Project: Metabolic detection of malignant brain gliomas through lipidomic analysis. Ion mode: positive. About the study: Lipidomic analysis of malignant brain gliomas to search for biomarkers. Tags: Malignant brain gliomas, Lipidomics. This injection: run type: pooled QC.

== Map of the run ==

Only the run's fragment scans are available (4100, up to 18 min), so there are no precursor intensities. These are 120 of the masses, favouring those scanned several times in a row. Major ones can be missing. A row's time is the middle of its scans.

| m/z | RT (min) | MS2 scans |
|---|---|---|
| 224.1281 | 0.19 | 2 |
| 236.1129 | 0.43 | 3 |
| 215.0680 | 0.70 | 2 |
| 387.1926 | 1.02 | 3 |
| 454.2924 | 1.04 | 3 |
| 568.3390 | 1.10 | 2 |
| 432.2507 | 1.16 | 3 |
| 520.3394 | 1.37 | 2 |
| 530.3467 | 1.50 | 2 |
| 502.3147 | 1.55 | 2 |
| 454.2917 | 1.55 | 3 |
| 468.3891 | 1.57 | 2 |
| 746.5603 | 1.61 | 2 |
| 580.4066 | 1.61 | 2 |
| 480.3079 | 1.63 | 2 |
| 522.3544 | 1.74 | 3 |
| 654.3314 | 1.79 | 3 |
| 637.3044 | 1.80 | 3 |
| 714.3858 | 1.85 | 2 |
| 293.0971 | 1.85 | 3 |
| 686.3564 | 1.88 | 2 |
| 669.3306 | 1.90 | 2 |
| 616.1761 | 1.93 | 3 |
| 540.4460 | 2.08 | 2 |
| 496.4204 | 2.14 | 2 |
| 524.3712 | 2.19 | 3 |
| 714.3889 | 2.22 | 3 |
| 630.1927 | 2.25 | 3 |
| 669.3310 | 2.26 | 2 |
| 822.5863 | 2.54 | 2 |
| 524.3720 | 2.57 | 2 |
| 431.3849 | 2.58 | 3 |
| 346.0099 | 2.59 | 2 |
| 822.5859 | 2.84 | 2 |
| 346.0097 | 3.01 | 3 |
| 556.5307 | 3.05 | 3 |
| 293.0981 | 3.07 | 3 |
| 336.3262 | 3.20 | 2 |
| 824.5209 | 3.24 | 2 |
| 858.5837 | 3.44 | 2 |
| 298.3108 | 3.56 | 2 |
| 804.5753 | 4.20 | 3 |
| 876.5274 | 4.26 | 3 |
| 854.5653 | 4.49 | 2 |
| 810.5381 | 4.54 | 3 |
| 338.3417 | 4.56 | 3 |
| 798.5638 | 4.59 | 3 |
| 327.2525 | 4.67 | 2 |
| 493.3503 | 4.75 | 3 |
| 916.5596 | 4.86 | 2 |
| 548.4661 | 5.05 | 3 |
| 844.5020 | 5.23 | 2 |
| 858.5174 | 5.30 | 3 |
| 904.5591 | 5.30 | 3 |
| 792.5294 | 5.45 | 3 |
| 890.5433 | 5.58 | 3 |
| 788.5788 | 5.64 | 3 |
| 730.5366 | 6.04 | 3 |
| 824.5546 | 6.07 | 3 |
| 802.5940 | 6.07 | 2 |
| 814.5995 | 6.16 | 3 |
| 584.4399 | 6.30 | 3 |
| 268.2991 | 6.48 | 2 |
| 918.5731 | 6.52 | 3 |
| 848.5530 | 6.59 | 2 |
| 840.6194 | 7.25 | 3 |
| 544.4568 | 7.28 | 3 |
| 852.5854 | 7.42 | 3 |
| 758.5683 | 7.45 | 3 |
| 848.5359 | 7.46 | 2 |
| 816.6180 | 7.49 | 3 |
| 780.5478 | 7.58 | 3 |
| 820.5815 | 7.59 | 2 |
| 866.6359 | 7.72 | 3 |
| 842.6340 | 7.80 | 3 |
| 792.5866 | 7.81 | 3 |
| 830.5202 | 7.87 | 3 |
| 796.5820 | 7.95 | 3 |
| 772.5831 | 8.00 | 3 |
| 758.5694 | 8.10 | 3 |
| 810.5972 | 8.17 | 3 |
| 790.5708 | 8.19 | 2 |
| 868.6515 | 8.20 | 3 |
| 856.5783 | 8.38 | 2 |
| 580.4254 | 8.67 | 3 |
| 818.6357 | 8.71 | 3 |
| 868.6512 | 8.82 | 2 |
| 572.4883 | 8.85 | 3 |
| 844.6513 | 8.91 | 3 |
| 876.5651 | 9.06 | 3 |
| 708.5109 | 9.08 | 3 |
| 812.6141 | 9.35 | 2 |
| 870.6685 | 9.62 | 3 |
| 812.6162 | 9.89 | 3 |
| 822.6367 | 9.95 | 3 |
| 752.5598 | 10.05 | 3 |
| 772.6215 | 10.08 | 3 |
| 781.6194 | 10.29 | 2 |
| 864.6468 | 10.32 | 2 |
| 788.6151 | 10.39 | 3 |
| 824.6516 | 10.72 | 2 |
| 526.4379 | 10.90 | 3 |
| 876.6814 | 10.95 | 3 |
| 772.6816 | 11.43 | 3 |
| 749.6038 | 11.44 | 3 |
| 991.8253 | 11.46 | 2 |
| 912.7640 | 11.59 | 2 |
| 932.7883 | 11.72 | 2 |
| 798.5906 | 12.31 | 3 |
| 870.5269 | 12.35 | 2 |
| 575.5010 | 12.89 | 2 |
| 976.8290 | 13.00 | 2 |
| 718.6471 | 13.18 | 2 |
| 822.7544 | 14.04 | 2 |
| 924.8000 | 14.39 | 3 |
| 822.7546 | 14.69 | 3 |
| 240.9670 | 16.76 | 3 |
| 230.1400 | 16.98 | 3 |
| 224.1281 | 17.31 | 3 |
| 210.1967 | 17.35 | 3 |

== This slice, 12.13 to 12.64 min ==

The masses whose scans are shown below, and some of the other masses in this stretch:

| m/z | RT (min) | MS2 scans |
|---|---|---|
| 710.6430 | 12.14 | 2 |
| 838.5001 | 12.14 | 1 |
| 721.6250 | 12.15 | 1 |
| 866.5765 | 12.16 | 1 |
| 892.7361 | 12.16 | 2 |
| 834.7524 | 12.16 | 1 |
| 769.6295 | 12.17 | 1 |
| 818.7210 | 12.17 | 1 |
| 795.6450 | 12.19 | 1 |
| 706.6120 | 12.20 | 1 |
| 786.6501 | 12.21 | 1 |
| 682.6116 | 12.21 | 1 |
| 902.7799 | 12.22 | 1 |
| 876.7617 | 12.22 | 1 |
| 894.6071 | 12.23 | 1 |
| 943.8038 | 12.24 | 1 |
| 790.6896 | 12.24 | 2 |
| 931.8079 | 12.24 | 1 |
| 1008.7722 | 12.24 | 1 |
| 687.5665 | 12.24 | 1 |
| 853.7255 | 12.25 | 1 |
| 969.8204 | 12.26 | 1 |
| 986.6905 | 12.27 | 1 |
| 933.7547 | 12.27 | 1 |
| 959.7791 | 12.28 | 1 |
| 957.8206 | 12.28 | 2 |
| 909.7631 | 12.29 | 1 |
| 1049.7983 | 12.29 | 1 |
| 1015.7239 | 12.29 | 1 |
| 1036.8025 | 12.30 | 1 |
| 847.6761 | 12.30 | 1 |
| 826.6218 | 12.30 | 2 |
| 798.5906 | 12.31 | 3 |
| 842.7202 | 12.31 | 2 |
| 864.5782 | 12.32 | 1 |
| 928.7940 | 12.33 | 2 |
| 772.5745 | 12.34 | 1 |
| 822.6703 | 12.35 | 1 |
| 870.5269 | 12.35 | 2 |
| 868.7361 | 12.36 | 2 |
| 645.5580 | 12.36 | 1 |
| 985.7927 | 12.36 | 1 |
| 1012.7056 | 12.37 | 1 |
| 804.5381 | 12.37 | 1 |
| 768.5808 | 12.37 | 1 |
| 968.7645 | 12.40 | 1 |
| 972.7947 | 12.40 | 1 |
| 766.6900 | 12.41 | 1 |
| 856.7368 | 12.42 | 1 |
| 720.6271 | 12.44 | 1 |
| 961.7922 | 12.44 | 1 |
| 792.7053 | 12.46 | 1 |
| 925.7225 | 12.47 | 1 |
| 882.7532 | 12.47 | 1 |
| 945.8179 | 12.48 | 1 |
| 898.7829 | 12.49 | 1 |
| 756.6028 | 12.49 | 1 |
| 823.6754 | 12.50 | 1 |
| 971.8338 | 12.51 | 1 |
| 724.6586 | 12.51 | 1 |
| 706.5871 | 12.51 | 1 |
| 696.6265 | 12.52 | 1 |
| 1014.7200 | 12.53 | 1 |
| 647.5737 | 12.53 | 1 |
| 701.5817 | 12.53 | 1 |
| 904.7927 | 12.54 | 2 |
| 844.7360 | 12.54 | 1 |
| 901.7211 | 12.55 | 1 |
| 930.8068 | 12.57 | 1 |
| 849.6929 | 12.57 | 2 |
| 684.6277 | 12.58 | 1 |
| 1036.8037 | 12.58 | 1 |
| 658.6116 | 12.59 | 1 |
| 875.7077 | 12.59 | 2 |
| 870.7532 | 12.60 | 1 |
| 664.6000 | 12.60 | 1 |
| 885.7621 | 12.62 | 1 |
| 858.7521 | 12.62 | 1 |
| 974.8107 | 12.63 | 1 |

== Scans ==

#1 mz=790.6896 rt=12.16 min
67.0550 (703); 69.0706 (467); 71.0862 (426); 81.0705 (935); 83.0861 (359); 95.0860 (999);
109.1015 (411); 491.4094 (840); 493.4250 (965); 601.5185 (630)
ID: The ion is C49H92NO6+.
Fragment ions: 67.0550 C5H7+; 69.0706 C5H9+; 71.0862 C5H11+; 81.0705 C6H9+; 83.0861 C6H11+; 95.0860 C7H11+; 109.1015 C8H13+; 491.4094 C31H55O4+; 493.4250 C31H57O4+; 601.5185 C39H69O4+

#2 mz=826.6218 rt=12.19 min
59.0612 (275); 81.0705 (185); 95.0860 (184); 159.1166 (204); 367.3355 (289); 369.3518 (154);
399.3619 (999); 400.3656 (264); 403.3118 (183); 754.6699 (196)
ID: Small ions: 95.0860 C7H11+, 81.0705 C6H9+, 59.0612 C2H7N2+. No confident formula. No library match.

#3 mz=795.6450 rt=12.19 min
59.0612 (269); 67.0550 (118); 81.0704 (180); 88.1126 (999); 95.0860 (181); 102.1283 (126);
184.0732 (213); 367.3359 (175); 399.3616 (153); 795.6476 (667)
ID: The ion is C49H88NaO6+. This ion alone may not settle the call.

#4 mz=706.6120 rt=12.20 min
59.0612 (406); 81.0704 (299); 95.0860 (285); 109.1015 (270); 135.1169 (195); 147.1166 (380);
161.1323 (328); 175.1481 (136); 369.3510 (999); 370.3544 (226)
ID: Likely the lipid CE 20:4;O (C47H76O3, [M+NH4]+). A better scan would help confirm this.
Fragment ions: 81.0704 C6H9+; 95.0860 C7H11+; 109.1015 C8H13+; 135.1169 C10H15+; 147.1166 C11H15+; 161.1323 C12H17+; 175.1481 C13H19+; 369.3510 C27H45+

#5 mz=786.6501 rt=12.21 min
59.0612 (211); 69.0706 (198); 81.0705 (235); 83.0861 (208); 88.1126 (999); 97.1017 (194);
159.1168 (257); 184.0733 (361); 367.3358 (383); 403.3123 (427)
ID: Small ions: 97.1017 C7H13+, 88.1126 C5H14N+, 83.0861 C6H11+, 81.0705 C6H9+, 69.0706 C5H9+, 59.0612 C2H7N2+. No confident formula. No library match.

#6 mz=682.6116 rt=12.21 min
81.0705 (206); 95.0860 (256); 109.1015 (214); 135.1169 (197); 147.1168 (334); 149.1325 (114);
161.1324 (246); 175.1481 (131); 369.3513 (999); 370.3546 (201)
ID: Likely the lipid CE 18:2;O (C45H76O3, [M+NH4]+).
Fragment ions: 81.0705 C6H9+; 95.0860 C7H11+; 109.1015 C8H13+; 135.1169 C10H15+; 147.1168 C11H15+; 149.1325 C11H17+; 161.1324 C12H17+; 175.1481 C13H19+; 369.3513 C27H45+

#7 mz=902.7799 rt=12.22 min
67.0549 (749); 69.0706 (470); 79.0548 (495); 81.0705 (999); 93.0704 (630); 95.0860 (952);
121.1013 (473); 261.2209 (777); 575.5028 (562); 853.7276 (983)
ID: Ion formula probably C56H104NO7+.
Fragment ions: 67.0549 C5H7+; 69.0706 C5H9+; 79.0548 C6H7+; 81.0705 C6H9+; 93.0704 C7H9+; 95.0860 C7H11+; 121.1013 C9H13+; 261.2209 C18H29O+; 575.5028 C37H67O4+; 853.7276 C55H97O6+

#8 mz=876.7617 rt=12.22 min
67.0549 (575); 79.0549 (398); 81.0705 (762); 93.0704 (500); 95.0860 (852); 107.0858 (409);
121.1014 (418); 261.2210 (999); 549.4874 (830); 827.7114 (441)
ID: Ion formula probably C54H102NO7+.
Fragment ions: 67.0549 C5H7+; 79.0549 C6H7+; 81.0705 C6H9+; 93.0704 C7H9+; 95.0860 C7H11+; 107.0858 C8H11+; 121.1014 C9H13+; 261.2210 C18H29O+; 549.4874 C35H65O4+; 827.7114 C53H95O6+

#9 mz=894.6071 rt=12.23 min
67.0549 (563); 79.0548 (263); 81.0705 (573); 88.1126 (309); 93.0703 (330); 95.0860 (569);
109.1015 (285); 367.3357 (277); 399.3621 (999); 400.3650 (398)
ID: Small ions: 109.1015 C8H13+, 95.0860 C7H11+, 93.0703 C7H9+, 88.1126 C5H14N+, 81.0705 C6H9+, 79.0548 C6H7+, 67.0549 C5H7+. No confident formula. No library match.

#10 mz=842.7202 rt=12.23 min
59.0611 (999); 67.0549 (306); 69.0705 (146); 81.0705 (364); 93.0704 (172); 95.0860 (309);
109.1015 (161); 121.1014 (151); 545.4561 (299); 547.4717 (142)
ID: Ion formula probably C53H96NO6+.
Fragment ions: 67.0549 C5H7+; 69.0705 C5H9+; 81.0705 C6H9+; 93.0704 C7H9+; 95.0860 C7H11+; 109.1015 C8H13+; 121.1014 C9H13+; 545.4561 C35H61O4+; 547.4717 C35H63O4+

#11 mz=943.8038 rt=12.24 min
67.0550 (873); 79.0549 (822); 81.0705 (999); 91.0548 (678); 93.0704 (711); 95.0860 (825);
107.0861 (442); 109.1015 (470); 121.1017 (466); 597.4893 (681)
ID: Ion formula probably C58H107N2O7+. This ion alone may not settle the call.
Fragment ions: 67.0550 C5H7+; 79.0549 C6H7+; 81.0705 C6H9+; 91.0548 C7H7+; 93.0704 C7H9+; 95.0860 C7H11+; 107.0861 C8H11+; 109.1015 C8H13+; 121.1017 C9H13+

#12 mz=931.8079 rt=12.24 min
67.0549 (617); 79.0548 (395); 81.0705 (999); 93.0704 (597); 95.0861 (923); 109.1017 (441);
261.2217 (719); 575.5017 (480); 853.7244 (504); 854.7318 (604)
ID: Ion formula probably C57H107N2O7+. This ion alone may not settle the call.
Fragment ions: 67.0549 C5H7+; 79.0548 C6H7+; 81.0705 C6H9+; 93.0704 C7H9+; 95.0861 C7H11+; 109.1017 C8H13+; 261.2217 C18H29O+; 853.7244 C55H97O6+; 854.7318 C54H96NO6+

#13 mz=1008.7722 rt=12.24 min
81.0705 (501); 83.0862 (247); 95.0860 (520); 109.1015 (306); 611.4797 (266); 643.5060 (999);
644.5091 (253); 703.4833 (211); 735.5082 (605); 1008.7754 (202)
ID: Small ions: 109.1015 C8H13+, 95.0860 C7H11+, 83.0862 C6H11+, 81.0705 C6H9+. No confident formula. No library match.

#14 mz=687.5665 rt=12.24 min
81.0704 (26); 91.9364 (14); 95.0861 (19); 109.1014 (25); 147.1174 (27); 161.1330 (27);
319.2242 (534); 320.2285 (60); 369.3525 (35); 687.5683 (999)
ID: Appears at about the same time as scan 6, and the two masses fit one molecule, C45H76O3, as [M+NH4]+ there and [M+Na]+ here. The ion is then C45H76NaO3+.
Fragment ions: 81.0704 C6H9+; 109.1014 C8H13+; 147.1174 C11H15+; 161.1330 C12H17+; 319.2242 C18H32NaO3+; 687.5683 precursor

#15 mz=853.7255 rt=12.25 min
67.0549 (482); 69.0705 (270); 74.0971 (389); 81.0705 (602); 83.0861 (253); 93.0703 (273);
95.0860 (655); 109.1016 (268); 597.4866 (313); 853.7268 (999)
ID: Ion C53H98NaO6+, likely [M+Na]+ of C53H98O6; structure open.
Fragment ions: 67.0549 C5H7+; 69.0705 C5H9+; 81.0705 C6H9+; 83.0861 C6H11+; 93.0703 C7H9+; 95.0860 C7H11+; 109.1016 C8H13+; 597.4866 C37H66NaO4+; 853.7268 precursor

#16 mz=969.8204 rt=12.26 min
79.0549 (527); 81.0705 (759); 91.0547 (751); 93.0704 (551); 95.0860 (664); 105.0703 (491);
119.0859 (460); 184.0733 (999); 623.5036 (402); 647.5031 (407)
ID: Small ions: 119.0859 C9H11+, 105.0703 C8H9+, 95.0860 C7H11+, 93.0704 C7H9+, 91.0547 C7H7+, 81.0705 C6H9+, 79.0549 C6H7+. No confident formula. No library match.

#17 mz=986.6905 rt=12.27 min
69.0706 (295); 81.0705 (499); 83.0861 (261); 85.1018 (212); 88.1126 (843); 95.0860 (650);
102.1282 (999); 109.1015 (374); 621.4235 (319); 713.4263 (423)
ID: Small ions: 109.1015 C8H13+, 102.1282 C6H16N+, 95.0860 C7H11+, 88.1126 C5H14N+, 85.1018 C6H13+, 83.0861 C6H11+, 81.0705 C6H9+, 69.0706 C5H9+. No confident formula. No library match.

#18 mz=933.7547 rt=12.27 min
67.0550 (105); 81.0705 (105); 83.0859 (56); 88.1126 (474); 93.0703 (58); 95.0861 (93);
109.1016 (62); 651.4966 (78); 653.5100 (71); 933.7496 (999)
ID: Ion formula probably C58H102NaO7+.
Fragment ions: 67.0550 C5H7+; 81.0705 C6H9+; 83.0859 C6H11+; 93.0703 C7H9+; 95.0861 C7H11+; 109.1016 C8H13+; 653.5100 C40H70NaO5+; 933.7496 precursor

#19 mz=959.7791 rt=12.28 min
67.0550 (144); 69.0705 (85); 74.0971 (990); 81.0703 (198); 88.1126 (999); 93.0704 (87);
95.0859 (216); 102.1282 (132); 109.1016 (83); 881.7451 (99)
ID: The ion is C61H103N2O6+. This ion alone may not settle the call.
Fragment ions: 67.0550 C5H7+; 69.0705 C5H9+; 74.0971 C4H12N+; 81.0703 C6H9+; 88.1126 C5H14N+; 93.0704 C7H9+; 95.0859 C7H11+; 102.1282 C6H16N+; 109.1016 C8H13+; 881.7451 C60H97O4+

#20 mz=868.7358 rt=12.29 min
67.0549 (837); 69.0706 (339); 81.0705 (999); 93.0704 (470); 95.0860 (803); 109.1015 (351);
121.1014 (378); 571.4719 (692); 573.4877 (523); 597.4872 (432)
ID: The ion is C55H98NO6+.
Fragment ions: 67.0549 C5H7+; 69.0706 C5H9+; 81.0705 C6H9+; 93.0704 C7H9+; 95.0860 C7H11+; 109.1015 C8H13+; 121.1014 C9H13+; 571.4719 C37H63O4+; 573.4877 C37H65O4+; 597.4872 C39H65O4+

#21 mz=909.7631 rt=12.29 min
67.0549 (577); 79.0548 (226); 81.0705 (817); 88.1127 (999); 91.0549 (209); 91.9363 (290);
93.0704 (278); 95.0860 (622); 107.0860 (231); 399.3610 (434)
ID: The ion is C57H101N2O6+. This ion alone may not settle the call.
Fragment ions: 67.0549 C5H7+; 79.0548 C6H7+; 81.0705 C6H9+; 88.1127 C5H14N+; 91.0549 C7H7+; 93.0704 C7H9+; 95.0860 C7H11+; 107.0860 C8H11+

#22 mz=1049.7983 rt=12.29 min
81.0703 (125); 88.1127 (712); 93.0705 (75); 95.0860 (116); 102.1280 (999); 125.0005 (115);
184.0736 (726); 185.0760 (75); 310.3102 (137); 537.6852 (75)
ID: Small ions: 102.1280 C6H16N+, 95.0860 C7H11+, 93.0705 C7H9+, 88.1127 C5H14N+, 81.0703 C6H9+. No confident formula. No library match.

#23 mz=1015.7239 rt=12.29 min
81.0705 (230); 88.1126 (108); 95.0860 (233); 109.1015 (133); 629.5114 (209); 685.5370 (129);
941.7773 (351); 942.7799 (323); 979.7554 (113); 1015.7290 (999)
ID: Precursor loses HCl to 979.7554. Small ions: 109.1015 C8H13+, 95.0860 C7H11+, 88.1126 C5H14N+, 81.0705 C6H9+. No confident formula. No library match.

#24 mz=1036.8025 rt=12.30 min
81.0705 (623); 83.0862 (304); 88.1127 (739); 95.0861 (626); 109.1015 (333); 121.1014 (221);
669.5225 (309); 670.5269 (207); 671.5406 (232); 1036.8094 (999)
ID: Small ions: 121.1014 C9H13+, 109.1015 C8H13+, 95.0861 C7H11+, 88.1127 C5H14N+, 83.0862 C6H11+, 81.0705 C6H9+. No confident formula. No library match.

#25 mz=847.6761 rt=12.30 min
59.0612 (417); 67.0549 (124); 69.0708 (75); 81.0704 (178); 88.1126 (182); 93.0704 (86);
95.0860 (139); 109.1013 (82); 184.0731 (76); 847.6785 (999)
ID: Ion formula probably C53H92NaO6+.
Fragment ions: 67.0549 C5H7+; 69.0708 C5H9+; 81.0704 C6H9+; 93.0704 C7H9+; 95.0860 C7H11+; 109.1013 C8H13+; 847.6785 precursor

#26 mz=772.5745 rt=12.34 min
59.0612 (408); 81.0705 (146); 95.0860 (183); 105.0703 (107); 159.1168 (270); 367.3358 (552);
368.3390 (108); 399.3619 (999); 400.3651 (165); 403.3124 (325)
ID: Small ions: 105.0703 C8H9+, 95.0860 C7H11+, 81.0705 C6H9+, 59.0612 C2H7N2+. No confident formula. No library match.

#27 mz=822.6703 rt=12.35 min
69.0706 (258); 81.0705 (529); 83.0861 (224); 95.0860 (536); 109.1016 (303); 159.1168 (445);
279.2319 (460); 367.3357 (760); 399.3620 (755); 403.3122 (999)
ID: Small ions: 109.1016 C8H13+, 95.0860 C7H11+, 83.0861 C6H11+, 81.0705 C6H9+, 69.0706 C5H9+. No confident formula. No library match.

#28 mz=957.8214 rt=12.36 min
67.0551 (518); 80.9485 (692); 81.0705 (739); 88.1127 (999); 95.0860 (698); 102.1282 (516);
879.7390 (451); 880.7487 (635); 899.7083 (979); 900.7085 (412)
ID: Ion formula probably C59H109N2O7+. This ion alone may not settle the call.
Fragment ions: 67.0551 C5H7+; 81.0705 C6H9+; 88.1127 C5H14N+; 95.0860 C7H11+; 102.1282 C6H16N+; 879.7390 C56H97NO6+•; 880.7487 C56H98NO6+

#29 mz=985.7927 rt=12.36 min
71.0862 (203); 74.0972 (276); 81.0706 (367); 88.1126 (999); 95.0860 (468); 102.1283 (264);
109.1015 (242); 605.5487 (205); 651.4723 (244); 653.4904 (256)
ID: The ion is C63H105N2O6+. This ion alone may not settle the call.
Fragment ions: 71.0862 C5H11+; 74.0972 C4H12N+; 81.0706 C6H9+; 88.1126 C5H14N+; 95.0860 C7H11+; 102.1283 C6H16N+; 109.1015 C8H13+; 651.4723 C40H63N2O5+

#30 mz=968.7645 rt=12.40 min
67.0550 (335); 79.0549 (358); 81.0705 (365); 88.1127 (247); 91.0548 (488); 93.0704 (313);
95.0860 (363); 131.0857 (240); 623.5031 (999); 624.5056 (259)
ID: The ion is C63H102NO6+. Likely class: Glycerolipids.
Fragment ions: 67.0550 C5H7+; 79.0549 C6H7+; 81.0705 C6H9+; 91.0548 C7H7+; 93.0704 C7H9+; 95.0860 C7H11+; 131.0857 C10H11+; 623.5031 C41H67O4+

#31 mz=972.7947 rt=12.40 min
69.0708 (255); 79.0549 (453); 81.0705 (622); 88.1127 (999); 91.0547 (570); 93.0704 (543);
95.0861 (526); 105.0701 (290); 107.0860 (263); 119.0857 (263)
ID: The ion is C63H106NO6+.
Fragment ions: 69.0708 C5H9+; 79.0549 C6H7+; 81.0705 C6H9+; 91.0547 C7H7+; 93.0704 C7H9+; 95.0861 C7H11+; 105.0701 C8H9+; 107.0860 C8H11+; 119.0857 C9H11+

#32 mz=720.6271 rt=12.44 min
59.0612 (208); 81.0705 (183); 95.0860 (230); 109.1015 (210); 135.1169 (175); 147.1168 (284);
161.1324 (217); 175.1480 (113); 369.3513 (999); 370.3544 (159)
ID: Ion C48H82NO3+, likely [M+NH4]+ of C48H78O3; structure open.
Fragment ions: 81.0705 C6H9+; 95.0860 C7H11+; 109.1015 C8H13+; 135.1169 C10H15+; 147.1168 C11H15+; 161.1324 C12H17+; 175.1480 C13H19+; 369.3513 C27H45+

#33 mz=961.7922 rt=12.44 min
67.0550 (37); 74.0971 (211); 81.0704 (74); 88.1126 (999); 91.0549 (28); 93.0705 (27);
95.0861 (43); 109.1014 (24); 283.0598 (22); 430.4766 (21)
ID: The ion is C61H105N2O6+. This ion alone may not settle the call.
Fragment ions: 74.0971 C4H12N+; 81.0704 C6H9+; 88.1126 C5H14N+; 95.0861 C7H11+

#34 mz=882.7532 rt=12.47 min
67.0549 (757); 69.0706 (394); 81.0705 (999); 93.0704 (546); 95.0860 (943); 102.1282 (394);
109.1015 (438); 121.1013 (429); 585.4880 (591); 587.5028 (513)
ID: The ion is C56H100NO6+.
Fragment ions: 67.0549 C5H7+; 69.0706 C5H9+; 81.0705 C6H9+; 93.0704 C7H9+; 95.0860 C7H11+; 109.1015 C8H13+; 121.1013 C9H13+; 585.4880 C38H65O4+; 587.5028 C38H67O4+

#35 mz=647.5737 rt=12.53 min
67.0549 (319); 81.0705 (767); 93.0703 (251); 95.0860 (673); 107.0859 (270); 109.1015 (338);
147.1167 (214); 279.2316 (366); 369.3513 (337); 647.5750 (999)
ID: Tentatively the lipid CE 18:3 (C45H74O2, [M+H]+).
Fragment ions: 67.0549 C5H7+; 81.0705 C6H9+; 93.0703 C7H9+; 95.0860 C7H11+; 107.0859 C8H11+; 109.1015 C8H13+; 147.1167 C11H15+; 279.2316 C18H31O2+; 369.3513 C27H45+; 647.5750 precursor

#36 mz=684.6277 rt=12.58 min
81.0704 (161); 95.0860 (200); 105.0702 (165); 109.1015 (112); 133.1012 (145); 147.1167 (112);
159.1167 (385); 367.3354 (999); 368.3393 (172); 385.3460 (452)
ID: Ion C45H82NO3+, likely [M+NH4]+ of C45H78O3; structure open. Likely class: Steroids and steroid derivatives.
Possible structures for C45H78O3 [M+NH4]+ (probability): CCCCCCCCC=CCCCCCCCC(=O)OC1C=C2CC(O)CCC2(C)C2CCC3(C)C(C(C)CCCC(C)C)CCC3C12: 0.05; CCCCCCCCC=CCCCCCCCC(=O)OC1CC(O)CC2=CCC3C4CCC(C(C)CCCC(C)C)C4(C)CCC3C21C: 0.04; CCCCCCCCC=CCCCCCCCC(=O)OC1CCC2(C)C(=CC(O)C3C2CCC2(C)C(C(C)CCCC(C)C)CCC32)C1: 0.04; other: 0.87
Fragment ions: 81.0704 C6H9+; 95.0860 C7H11+; 105.0702 C8H9+; 109.1015 C8H13+; 133.1012 C10H13+; 147.1167 C11H15+; 159.1167 C12H15+; 367.3354 C27H43+; 385.3460 C27H45O+

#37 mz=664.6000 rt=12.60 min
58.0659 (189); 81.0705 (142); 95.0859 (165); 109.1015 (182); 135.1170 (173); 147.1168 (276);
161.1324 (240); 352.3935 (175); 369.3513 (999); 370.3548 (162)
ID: Elutes with scan 35, and together they fit one molecule, C45H74O2, as [M+H]+ there and [M+NH4]+ here. So this ion is probably C45H78NO2+.
Fragment ions: 81.0705 C6H9+; 95.0859 C7H11+; 109.1015 C8H13+; 135.1170 C10H15+; 147.1168 C11H15+; 161.1324 C12H17+; 352.3935 C24H50N+; 369.3513 C27H45+

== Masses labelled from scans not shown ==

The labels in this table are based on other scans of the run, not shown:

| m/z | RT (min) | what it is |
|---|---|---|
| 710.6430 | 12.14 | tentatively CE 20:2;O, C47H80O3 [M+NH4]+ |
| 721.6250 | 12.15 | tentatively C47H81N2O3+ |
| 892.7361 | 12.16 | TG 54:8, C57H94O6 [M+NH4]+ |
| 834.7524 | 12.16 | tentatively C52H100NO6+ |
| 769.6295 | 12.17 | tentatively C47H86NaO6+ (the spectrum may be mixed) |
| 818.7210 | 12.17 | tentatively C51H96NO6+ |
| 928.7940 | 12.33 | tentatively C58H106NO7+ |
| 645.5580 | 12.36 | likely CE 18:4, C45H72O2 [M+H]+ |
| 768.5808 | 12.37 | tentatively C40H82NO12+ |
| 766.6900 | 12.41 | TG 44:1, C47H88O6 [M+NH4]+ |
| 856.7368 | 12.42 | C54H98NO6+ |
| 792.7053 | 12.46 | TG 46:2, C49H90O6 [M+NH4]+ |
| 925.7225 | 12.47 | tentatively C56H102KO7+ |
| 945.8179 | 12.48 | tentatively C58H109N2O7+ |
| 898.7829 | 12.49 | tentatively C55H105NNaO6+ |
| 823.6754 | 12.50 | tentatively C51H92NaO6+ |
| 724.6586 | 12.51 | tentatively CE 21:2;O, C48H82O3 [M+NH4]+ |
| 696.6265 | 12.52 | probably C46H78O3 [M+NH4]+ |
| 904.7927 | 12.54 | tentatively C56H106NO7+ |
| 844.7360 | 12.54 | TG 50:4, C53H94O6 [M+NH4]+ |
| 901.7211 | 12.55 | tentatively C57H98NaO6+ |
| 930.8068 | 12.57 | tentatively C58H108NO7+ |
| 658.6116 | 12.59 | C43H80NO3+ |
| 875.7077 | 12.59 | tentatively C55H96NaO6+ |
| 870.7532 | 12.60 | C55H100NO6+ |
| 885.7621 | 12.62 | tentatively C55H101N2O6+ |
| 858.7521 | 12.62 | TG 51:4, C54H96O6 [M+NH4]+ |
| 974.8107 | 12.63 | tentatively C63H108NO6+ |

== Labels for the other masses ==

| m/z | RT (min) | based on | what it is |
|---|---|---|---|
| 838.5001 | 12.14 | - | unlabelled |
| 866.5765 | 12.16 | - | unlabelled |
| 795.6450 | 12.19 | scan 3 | probably C49H88NaO6+ |
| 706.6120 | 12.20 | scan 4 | likely CE 20:4;O, C47H76O3 [M+NH4]+ |
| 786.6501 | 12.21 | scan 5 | unlabelled |
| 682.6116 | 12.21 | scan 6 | likely CE 18:2;O, C45H76O3 [M+NH4]+ |
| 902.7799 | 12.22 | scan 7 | tentatively C56H104NO7+ |
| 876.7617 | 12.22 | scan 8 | tentatively C54H102NO7+ |
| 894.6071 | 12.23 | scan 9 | unlabelled |
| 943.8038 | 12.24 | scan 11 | tentatively C58H107N2O7+ |
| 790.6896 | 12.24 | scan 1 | C49H92NO6+ |
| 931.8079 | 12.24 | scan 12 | tentatively C57H107N2O7+ |
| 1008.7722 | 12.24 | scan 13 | unlabelled |
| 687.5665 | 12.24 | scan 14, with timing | probably [M+Na]+ of the molecule that gives 682.6116 (likely CE 18:2;O) |
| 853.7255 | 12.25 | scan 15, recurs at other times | probably C53H98O6 [M+Na]+ (perhaps background, or a peak's tail) |
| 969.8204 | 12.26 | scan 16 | unlabelled |
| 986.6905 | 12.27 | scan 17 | unlabelled |
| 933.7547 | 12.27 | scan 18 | tentatively C58H102NaO7+ |
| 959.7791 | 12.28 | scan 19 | probably C61H103N2O6+ |
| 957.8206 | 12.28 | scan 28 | tentatively C59H109N2O7+ |
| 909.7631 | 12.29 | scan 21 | probably C57H101N2O6+ |
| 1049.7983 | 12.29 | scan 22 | unlabelled |
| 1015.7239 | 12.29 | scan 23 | unlabelled |
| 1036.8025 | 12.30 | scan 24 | unlabelled |
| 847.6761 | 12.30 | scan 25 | tentatively C53H92NaO6+ |
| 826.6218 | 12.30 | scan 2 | unlabelled |
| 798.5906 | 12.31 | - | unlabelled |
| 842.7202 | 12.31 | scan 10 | tentatively C53H96NO6+ |
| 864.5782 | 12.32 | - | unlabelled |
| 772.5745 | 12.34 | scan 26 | unlabelled |
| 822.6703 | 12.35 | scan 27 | unlabelled |
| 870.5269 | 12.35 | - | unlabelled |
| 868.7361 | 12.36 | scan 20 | C55H98NO6+ |
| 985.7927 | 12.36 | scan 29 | probably C63H105N2O6+ |
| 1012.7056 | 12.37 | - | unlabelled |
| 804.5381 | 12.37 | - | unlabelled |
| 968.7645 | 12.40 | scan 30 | C63H102NO6+ |
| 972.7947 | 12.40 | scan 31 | C63H106NO6+ |
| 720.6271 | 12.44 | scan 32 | probably C48H78O3 [M+NH4]+ |
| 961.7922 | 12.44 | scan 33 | probably C61H105N2O6+ |
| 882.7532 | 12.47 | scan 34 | C56H100NO6+ |
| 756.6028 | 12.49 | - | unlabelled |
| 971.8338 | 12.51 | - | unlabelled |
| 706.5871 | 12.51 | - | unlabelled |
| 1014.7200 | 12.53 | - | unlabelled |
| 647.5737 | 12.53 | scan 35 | tentatively CE 18:3, C45H74O2 [M+H]+ |
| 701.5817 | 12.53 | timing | probably [M+Na]+ of the molecule that gives 696.6265 (C46H78O3) |
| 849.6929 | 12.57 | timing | probably [M+Na]+ of the molecule that gives 844.7360 (TG 50:4) |
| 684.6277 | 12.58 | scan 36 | probably C45H78O3 [M+NH4]+ |
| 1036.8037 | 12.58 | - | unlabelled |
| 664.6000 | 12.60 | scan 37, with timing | probably [M+NH4]+ of the molecule that gives 647.5737 (tentatively CE 18:3) |

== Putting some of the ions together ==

- At 12.21 min, 2 masses probably come from one molecule, likely CE 18:2;O (C45H76O3): 682.6116 [M+NH4]+ and 687.5665 [M+Na]+.
- At 12.52 min, 2 masses probably come from one molecule, C46H78O3: 696.6265 [M+NH4]+ and 701.5817 [M+Na]+.
- At 12.53 min, 2 masses probably come from one molecule, tentatively CE 18:3 (C45H74O2): 647.5737 [M+H]+ and 664.6000 [M+NH4]+.
- At 12.54 min, 2 masses probably come from one molecule, TG 50:4 (C53H94O6): 844.7360 [M+NH4]+ and 849.6929 [M+Na]+.